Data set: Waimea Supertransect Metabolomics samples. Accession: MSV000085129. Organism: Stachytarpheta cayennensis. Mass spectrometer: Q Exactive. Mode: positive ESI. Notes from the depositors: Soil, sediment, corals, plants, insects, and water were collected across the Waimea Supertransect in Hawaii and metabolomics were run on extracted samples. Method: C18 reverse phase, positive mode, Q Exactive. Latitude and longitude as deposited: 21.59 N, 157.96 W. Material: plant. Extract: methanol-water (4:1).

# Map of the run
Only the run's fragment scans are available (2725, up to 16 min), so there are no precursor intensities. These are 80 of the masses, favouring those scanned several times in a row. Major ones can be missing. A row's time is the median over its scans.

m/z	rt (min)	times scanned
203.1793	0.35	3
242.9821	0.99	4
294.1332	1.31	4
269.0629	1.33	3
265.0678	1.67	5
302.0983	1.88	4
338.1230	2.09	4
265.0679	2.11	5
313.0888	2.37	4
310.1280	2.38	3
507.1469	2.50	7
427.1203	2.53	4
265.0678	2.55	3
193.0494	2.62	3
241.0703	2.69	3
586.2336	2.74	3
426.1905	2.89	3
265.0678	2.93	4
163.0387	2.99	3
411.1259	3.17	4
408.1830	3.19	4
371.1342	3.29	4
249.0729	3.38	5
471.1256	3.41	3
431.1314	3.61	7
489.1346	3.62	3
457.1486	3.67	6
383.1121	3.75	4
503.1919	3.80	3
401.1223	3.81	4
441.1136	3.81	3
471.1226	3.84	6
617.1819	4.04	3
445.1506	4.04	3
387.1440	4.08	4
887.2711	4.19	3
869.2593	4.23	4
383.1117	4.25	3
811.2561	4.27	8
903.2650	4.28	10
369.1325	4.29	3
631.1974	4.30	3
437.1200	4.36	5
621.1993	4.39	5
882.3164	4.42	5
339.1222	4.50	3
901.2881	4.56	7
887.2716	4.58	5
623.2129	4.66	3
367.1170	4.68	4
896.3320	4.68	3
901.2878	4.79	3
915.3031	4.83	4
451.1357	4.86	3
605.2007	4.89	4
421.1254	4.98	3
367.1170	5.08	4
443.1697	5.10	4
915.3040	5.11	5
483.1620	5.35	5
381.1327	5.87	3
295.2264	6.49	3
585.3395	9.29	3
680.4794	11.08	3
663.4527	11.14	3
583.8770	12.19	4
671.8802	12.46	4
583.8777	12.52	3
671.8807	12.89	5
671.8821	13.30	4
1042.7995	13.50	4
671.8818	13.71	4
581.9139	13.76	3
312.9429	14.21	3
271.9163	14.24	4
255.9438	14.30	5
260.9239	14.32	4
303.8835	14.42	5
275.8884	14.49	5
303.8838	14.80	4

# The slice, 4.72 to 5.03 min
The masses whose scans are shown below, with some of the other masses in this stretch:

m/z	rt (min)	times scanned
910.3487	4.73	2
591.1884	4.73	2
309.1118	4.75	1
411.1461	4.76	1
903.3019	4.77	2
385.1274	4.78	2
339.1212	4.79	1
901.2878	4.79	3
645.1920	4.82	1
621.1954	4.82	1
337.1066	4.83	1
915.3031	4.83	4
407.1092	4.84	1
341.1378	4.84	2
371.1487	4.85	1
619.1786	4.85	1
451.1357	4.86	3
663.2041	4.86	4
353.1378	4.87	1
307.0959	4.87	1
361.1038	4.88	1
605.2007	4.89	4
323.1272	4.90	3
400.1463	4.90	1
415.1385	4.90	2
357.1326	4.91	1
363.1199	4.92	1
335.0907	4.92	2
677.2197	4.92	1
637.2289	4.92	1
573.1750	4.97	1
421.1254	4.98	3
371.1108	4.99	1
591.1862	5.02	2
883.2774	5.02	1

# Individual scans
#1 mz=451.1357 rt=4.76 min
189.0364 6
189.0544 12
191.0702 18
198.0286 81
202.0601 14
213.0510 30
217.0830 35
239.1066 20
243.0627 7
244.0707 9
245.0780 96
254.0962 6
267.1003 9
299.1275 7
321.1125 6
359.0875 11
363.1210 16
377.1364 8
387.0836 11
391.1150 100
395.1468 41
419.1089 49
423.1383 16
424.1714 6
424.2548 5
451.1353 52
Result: Likely formula C23H24O8 ([M+Na]+, ion C23H24NaO8+).
Annotated peaks: 451.1353 C23H24NaO8+ (precursor) | 395.1468 C21H24NaO6+ loss of C2O2 | 391.1150 C21H20NaO6+ loss of C2H4O2 | 377.1364 C21H22NaO5+ loss of C2H2O3 | 363.1210 C20H20NaO5+ loss of C3H4O3 | 321.1125 C20H17O4+ loss of C3H7NaO4 | 299.1275 C18H19O4+ loss of C5H5NaO4 | 267.1003 C15H16NaO3+ loss of C8H8O5 | 245.0780 C12H14NaO4+ | 243.0627 C12H12NaO4+ | 239.1066 C16H15O2+ | 217.0830 C11H14NaO3+ | 202.0601 C10H11NaO3+• | 198.0286 C10H7NaO3+• | 191.0702 C11H11O3+ | 189.0544 C11H9O3+ | 189.0364 C5H10NaO6+

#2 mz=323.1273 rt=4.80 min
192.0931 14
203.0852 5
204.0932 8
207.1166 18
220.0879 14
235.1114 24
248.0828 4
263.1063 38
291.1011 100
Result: Composition C20H19O4+; not identified further.
Annotated peaks: 291.1011 C19H15O3+ loss of CH4O | 263.1063 C18H15O2+ loss of C2H4O2 | 235.1114 C17H15O+ loss of C3H4O3 | 220.0879 C16H12O+• | 207.1166 C16H15+ loss of C4H4O4 | 203.0852 C16H11+ loss of C4H8O4 | 192.0931 C15H12+•

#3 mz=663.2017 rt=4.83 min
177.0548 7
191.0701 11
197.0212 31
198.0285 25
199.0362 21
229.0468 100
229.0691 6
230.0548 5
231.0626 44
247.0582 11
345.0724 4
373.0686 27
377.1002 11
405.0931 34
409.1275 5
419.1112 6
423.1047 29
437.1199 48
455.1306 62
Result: Likely formula C33H36O13 ([M+Na]+, ion C33H36NaO13+).
Annotated peaks: 455.1306 C22H24NaO9+ | 437.1199 C22H22NaO8+ | 423.1047 C21H20NaO8+ | 419.1112 C22H20NaO7+ | 409.1275 C23H21O7+ | 377.1002 C20H18NaO6+ | 373.0686 C20H14NaO6+ | 247.0582 C11H12NaO5+ | 231.0626 C11H12NaO4+ | 229.0691 C8H14NaO6+ | 229.0468 C11H10NaO4+ | 199.0362 C10H8NaO3+ | 198.0285 C10H7NaO3+• | 197.0212 C10H6NaO3+ | 191.0701 C11H11O3+ | 177.0548 C10H9O3+

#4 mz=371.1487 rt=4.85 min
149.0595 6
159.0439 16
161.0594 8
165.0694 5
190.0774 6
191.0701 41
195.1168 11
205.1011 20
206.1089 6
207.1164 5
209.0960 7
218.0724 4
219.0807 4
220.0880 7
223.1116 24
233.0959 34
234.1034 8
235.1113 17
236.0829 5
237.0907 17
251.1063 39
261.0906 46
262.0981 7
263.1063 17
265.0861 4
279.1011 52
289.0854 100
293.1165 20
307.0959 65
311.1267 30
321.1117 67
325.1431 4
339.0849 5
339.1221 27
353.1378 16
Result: Composition C21H23O6+; not identified further.
Annotated peaks: 353.1378 C21H21O5+ loss of H2O | 339.1221 C20H19O5+ loss of CH4O | 325.1431 C20H21O4+ loss of CH2O2 | 321.1117 C20H17O4+ | 307.0959 C19H15O4+ | 289.0854 C19H13O3+ | 279.1011 C18H15O3+ loss of C3H8O3 | 265.0861 C17H13O3+ loss of C4H10O3 | 263.1063 C18H15O2+ loss of C3H8O4 | 261.0906 C18H13O2+ | 251.1063 C17H15O2+ loss of C4H8O4 | 237.0907 C16H13O2+ loss of C5H10O4 | 235.1113 C17H15O+ loss of C4H8O5 | 233.0959 C17H13O+ loss of C4H10O5 | 223.1116 C16H15O+ loss of C5H8O5 | 219.0807 C16H11O+ loss of C5H12O5 | 209.0960 C15H13O+ loss of C6H10O5 | 207.1164 C16H15+ loss of C5H8O6 | 205.1011 C16H13+ loss of C5H10O6 | 195.1168 C15H15+ loss of C6H8O6 | 191.0701 C11H11O3+ loss of C10H12O3 | 165.0694 C13H9+ | 161.0594 C10H9O2+ | 159.0439 C10H7O2+ | 149.0595 C9H9O2+

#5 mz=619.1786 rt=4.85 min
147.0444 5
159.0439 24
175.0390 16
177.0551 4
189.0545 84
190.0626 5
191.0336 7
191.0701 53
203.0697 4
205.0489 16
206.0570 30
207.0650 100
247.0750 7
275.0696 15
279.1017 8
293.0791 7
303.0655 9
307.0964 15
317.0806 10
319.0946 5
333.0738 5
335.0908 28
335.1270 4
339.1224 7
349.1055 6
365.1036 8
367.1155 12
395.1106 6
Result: Best ion formula, uncertain: C33H31O12+. This scan alone may not settle the call.
Annotated peaks: 339.1224 C20H19O5+ | 335.0908 C20H15O5+ | 317.0806 C20H13O4+ | 307.0964 C19H15O4+ | 303.0655 C19H11O4+ | 279.1017 C18H15O3+ | 275.0696 C18H11O3+ | 247.0750 C17H11O2+ | 207.0650 C11H11O4+ | 206.0570 C11H10O4+• | 205.0489 C11H9O4+ | 203.0697 C12H11O3+ | 191.0701 C11H11O3+ | 191.0336 C10H7O4+ | 189.0545 C11H9O3+ | 177.0551 C10H9O3+ | 175.0390 C10H7O3+ | 159.0439 C10H7O2+ | 147.0444 C9H7O2+

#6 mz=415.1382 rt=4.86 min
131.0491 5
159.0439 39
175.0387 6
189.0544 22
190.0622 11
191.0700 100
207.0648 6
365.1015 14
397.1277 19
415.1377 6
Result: Composition C22H23O8+; not identified further.
Annotated peaks: 415.1377 C22H23O8+ (precursor) | 397.1277 C22H21O7+ loss of H2O | 365.1015 C21H17O6+ | 207.0648 C11H11O4+ | 191.0700 C11H11O3+ | 190.0622 C11H10O3+• | 189.0544 C11H9O3+ | 175.0387 C10H7O3+ | 159.0439 C10H7O2+ | 131.0491 C9H7O+

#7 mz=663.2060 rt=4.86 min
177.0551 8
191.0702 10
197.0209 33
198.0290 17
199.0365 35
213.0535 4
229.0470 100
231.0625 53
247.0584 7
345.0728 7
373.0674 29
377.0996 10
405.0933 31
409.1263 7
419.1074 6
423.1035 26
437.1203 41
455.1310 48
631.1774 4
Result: Likely formula C33H36O13 ([M+Na]+, ion C33H36NaO13+).
Annotated peaks: 455.1310 C22H24NaO9+ | 437.1203 C22H22NaO8+ | 409.1263 C21H22NaO7+ | 377.0996 C20H18NaO6+ | 345.0728 C19H14NaO5+ | 247.0584 C11H12NaO5+ | 231.0625 C11H12NaO4+ | 229.0470 C11H10NaO4+ | 199.0365 C10H8NaO3+ | 198.0290 C10H7NaO3+• | 197.0209 C10H6NaO3+ | 191.0702 C11H11O3+ | 177.0551 C10H9O3+

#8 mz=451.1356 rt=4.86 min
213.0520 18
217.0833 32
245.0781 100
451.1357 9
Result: Likely formula C23H24O8 ([M+Na]+, ion C23H24NaO8+).
Annotated peaks: 451.1357 C23H24NaO8+ (precursor) | 245.0781 C12H14NaO4+ | 217.0833 C11H14NaO3+ | 213.0520 C11H10NaO3+

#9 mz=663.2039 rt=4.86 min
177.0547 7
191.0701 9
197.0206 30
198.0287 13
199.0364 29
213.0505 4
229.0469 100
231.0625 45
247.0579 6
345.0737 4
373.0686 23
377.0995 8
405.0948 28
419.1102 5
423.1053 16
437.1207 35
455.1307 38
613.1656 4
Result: Likely formula C33H36O13 ([M+Na]+, ion C33H36NaO13+).
Annotated peaks: 455.1307 C22H24NaO9+ | 437.1207 C22H22NaO8+ | 423.1053 C21H20NaO8+ | 419.1102 C22H20NaO7+ | 405.0948 C21H18NaO7+ | 377.0995 C20H18NaO6+ | 373.0686 C20H14NaO6+ | 345.0737 C19H14NaO5+ | 247.0579 C11H12NaO5+ | 231.0625 C11H12NaO4+ | 229.0469 C11H10NaO4+ | 199.0364 C10H8NaO3+ | 198.0287 C10H7NaO3+• | 197.0206 C10H6NaO3+ | 191.0701 C11H11O3+ | 177.0547 C10H9O3+

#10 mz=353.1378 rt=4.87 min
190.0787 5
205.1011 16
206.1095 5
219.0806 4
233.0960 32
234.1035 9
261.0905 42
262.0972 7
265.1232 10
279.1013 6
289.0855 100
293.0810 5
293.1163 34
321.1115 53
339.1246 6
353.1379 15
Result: Composition C21H21O5+; not identified further.
Annotated peaks: 353.1379 C21H21O5+ (precursor) | 293.0810 C18H13O4+ loss of C3H8O | 289.0855 C19H13O3+ | 279.1013 C18H15O3+ loss of C3H6O2 | 265.1232 C18H17O2+ loss of C3H4O3 | 261.0905 C18H13O2+ loss of C3H8O3 | 233.0960 C17H13O+ loss of C4H8O4 | 219.0806 C16H11O+ loss of C5H10O4 | 205.1011 C16H13+ loss of C5H8O5

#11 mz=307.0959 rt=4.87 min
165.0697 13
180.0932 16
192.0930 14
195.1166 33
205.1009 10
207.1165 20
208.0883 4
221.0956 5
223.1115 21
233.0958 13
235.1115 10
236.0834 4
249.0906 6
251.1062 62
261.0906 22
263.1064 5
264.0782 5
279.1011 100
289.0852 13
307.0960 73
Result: Composition C19H15O4+; not identified further.
Annotated peaks: 307.0960 C19H15O4+ (precursor) | 279.1011 C18H15O3+ loss of CO | 263.1064 C18H15O2+ loss of CO2 | 261.0906 C18H13O2+ loss of CH2O2 | 251.1062 C17H15O2+ loss of C2O2 | 249.0906 C17H13O2+ loss of C2H2O2 | 235.1115 C17H15O+ loss of C2O3 | 233.0958 C17H13O+ loss of C2H2O3 | 223.1115 C16H15O+ loss of C3O3 | 221.0956 C16H13O+ loss of C3H2O3 | 207.1165 C16H15+ loss of C3O4 | 205.1009 C16H13+ loss of C3H2O4 | 192.0930 C15H12+• | 180.0932 C14H12+• | 165.0697 C13H9+ loss of C6H6O4

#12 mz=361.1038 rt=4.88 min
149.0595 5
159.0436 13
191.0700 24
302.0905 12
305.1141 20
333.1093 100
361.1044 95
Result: Best ion formula, uncertain: C20H18NaO5+.
Annotated peaks: 361.1044 C20H18NaO5+ (precursor) | 333.1093 C19H18NaO4+ loss of CO | 191.0700 C11H11O3+ loss of C9H7NaO2 | 159.0436 C10H7O2+ | 149.0595 C9H9O2+

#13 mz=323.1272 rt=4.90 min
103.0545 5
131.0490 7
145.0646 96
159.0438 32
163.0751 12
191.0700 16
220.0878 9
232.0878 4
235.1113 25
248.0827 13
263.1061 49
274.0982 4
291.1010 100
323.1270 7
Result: Best ion formula, uncertain: C20H19O4+.
Annotated peaks: 323.1270 C20H19O4+ (precursor) | 291.1010 C19H15O3+ loss of CH4O | 263.1061 C18H15O2+ loss of C2H4O2 | 248.0827 C17H12O2+• | 235.1113 C17H15O+ loss of C3H4O3 | 191.0700 C11H11O3+ loss of C9H8O | 163.0751 C10H11O2+ loss of C10H8O2 | 159.0438 C10H7O2+ loss of C10H12O2 | 145.0646 C10H9O+ loss of C10H10O3 | 131.0490 C9H7O+ loss of C11H12O3 | 103.0545 C8H7+

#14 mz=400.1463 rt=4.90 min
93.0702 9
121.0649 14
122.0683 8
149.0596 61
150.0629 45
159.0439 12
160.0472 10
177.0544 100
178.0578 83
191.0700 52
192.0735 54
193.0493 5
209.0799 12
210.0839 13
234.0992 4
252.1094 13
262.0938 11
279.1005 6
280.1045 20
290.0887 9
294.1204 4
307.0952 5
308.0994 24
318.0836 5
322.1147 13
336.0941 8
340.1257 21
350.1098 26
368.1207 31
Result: Mass differences fit CH4O to 368.1207, C2H4O2 to 340.1257. Fragments with one fitting formula: 121.0649 C8H9O+, 93.0702 C7H9+.

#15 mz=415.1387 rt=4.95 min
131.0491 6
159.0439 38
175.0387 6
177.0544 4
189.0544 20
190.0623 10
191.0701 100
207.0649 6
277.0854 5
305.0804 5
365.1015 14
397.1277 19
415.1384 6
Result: Composition C22H23O8+; not identified further.
Annotated peaks: 415.1384 C22H23O8+ (precursor) | 397.1277 C22H21O7+ loss of H2O | 365.1015 C21H17O6+ | 305.0804 C19H13O4+ | 277.0854 C18H13O3+ loss of C4H10O5 | 207.0649 C11H11O4+ | 191.0701 C11H11O3+ | 190.0623 C11H10O3+• | 189.0544 C11H9O3+ | 177.0544 C10H9O3+ | 175.0387 C10H7O3+ | 159.0439 C10H7O2+ | 131.0491 C9H7O+

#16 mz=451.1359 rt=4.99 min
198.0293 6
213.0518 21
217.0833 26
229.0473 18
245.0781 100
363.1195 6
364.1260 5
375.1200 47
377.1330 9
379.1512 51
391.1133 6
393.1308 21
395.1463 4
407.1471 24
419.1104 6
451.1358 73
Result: Likely formula C23H24O8 ([M+Na]+, ion C23H24NaO8+).
Annotated peaks: 451.1358 C23H24NaO8+ (precursor) | 419.1104 C22H20NaO7+ loss of CH4O | 407.1471 C22H24NaO6+ loss of CO2 | 395.1463 C21H24NaO6+ loss of C2O2 | 393.1308 C21H22NaO6+ loss of C2H2O2 | 379.1512 C21H24NaO5+ loss of C2O3 | 375.1200 C21H20NaO5+ loss of C2H4O3 | 245.0781 C12H14NaO4+ | 229.0473 C11H10NaO4+ | 217.0833 C11H14NaO3+ | 213.0518 C11H10NaO3+

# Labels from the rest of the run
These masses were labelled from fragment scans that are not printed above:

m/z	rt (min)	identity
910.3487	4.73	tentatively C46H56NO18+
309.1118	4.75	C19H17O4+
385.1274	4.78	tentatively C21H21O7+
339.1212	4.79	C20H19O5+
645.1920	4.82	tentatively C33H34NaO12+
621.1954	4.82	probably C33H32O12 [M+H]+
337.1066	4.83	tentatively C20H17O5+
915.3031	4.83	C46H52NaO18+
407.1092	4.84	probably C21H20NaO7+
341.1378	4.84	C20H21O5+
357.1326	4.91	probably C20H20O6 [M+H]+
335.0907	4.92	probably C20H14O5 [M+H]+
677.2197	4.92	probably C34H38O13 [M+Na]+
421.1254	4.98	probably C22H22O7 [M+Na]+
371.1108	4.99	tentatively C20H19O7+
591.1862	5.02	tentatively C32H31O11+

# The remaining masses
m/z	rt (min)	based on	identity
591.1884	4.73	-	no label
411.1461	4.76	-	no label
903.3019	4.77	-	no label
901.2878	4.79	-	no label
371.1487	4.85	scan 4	C21H23O6+
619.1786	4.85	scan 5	tentatively C33H31O12+
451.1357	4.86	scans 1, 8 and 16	probably C23H24O8 [M+Na]+
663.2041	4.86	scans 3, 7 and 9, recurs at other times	probably C33H36O13 [M+Na]+ (perhaps background, or a peak's tail)
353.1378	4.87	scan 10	C21H21O5+
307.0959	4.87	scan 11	C19H15O4+
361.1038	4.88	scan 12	tentatively C20H18NaO5+
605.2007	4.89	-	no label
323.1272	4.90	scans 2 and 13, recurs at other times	C20H19O4+ (perhaps background, or a peak's tail)
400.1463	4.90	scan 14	no label
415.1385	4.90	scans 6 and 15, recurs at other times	C22H23O8+ (perhaps background, or a peak's tail)
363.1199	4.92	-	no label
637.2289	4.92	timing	probably [M+H-H2O]+ of the molecule that gives 677.2197 (C34H38O13)
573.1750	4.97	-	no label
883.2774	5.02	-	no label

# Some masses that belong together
- At 4.92 min, 2 masses probably come from one molecule, C34H38O13: 677.2197 [M+Na]+ and 637.2289 [M+H-H2O]+.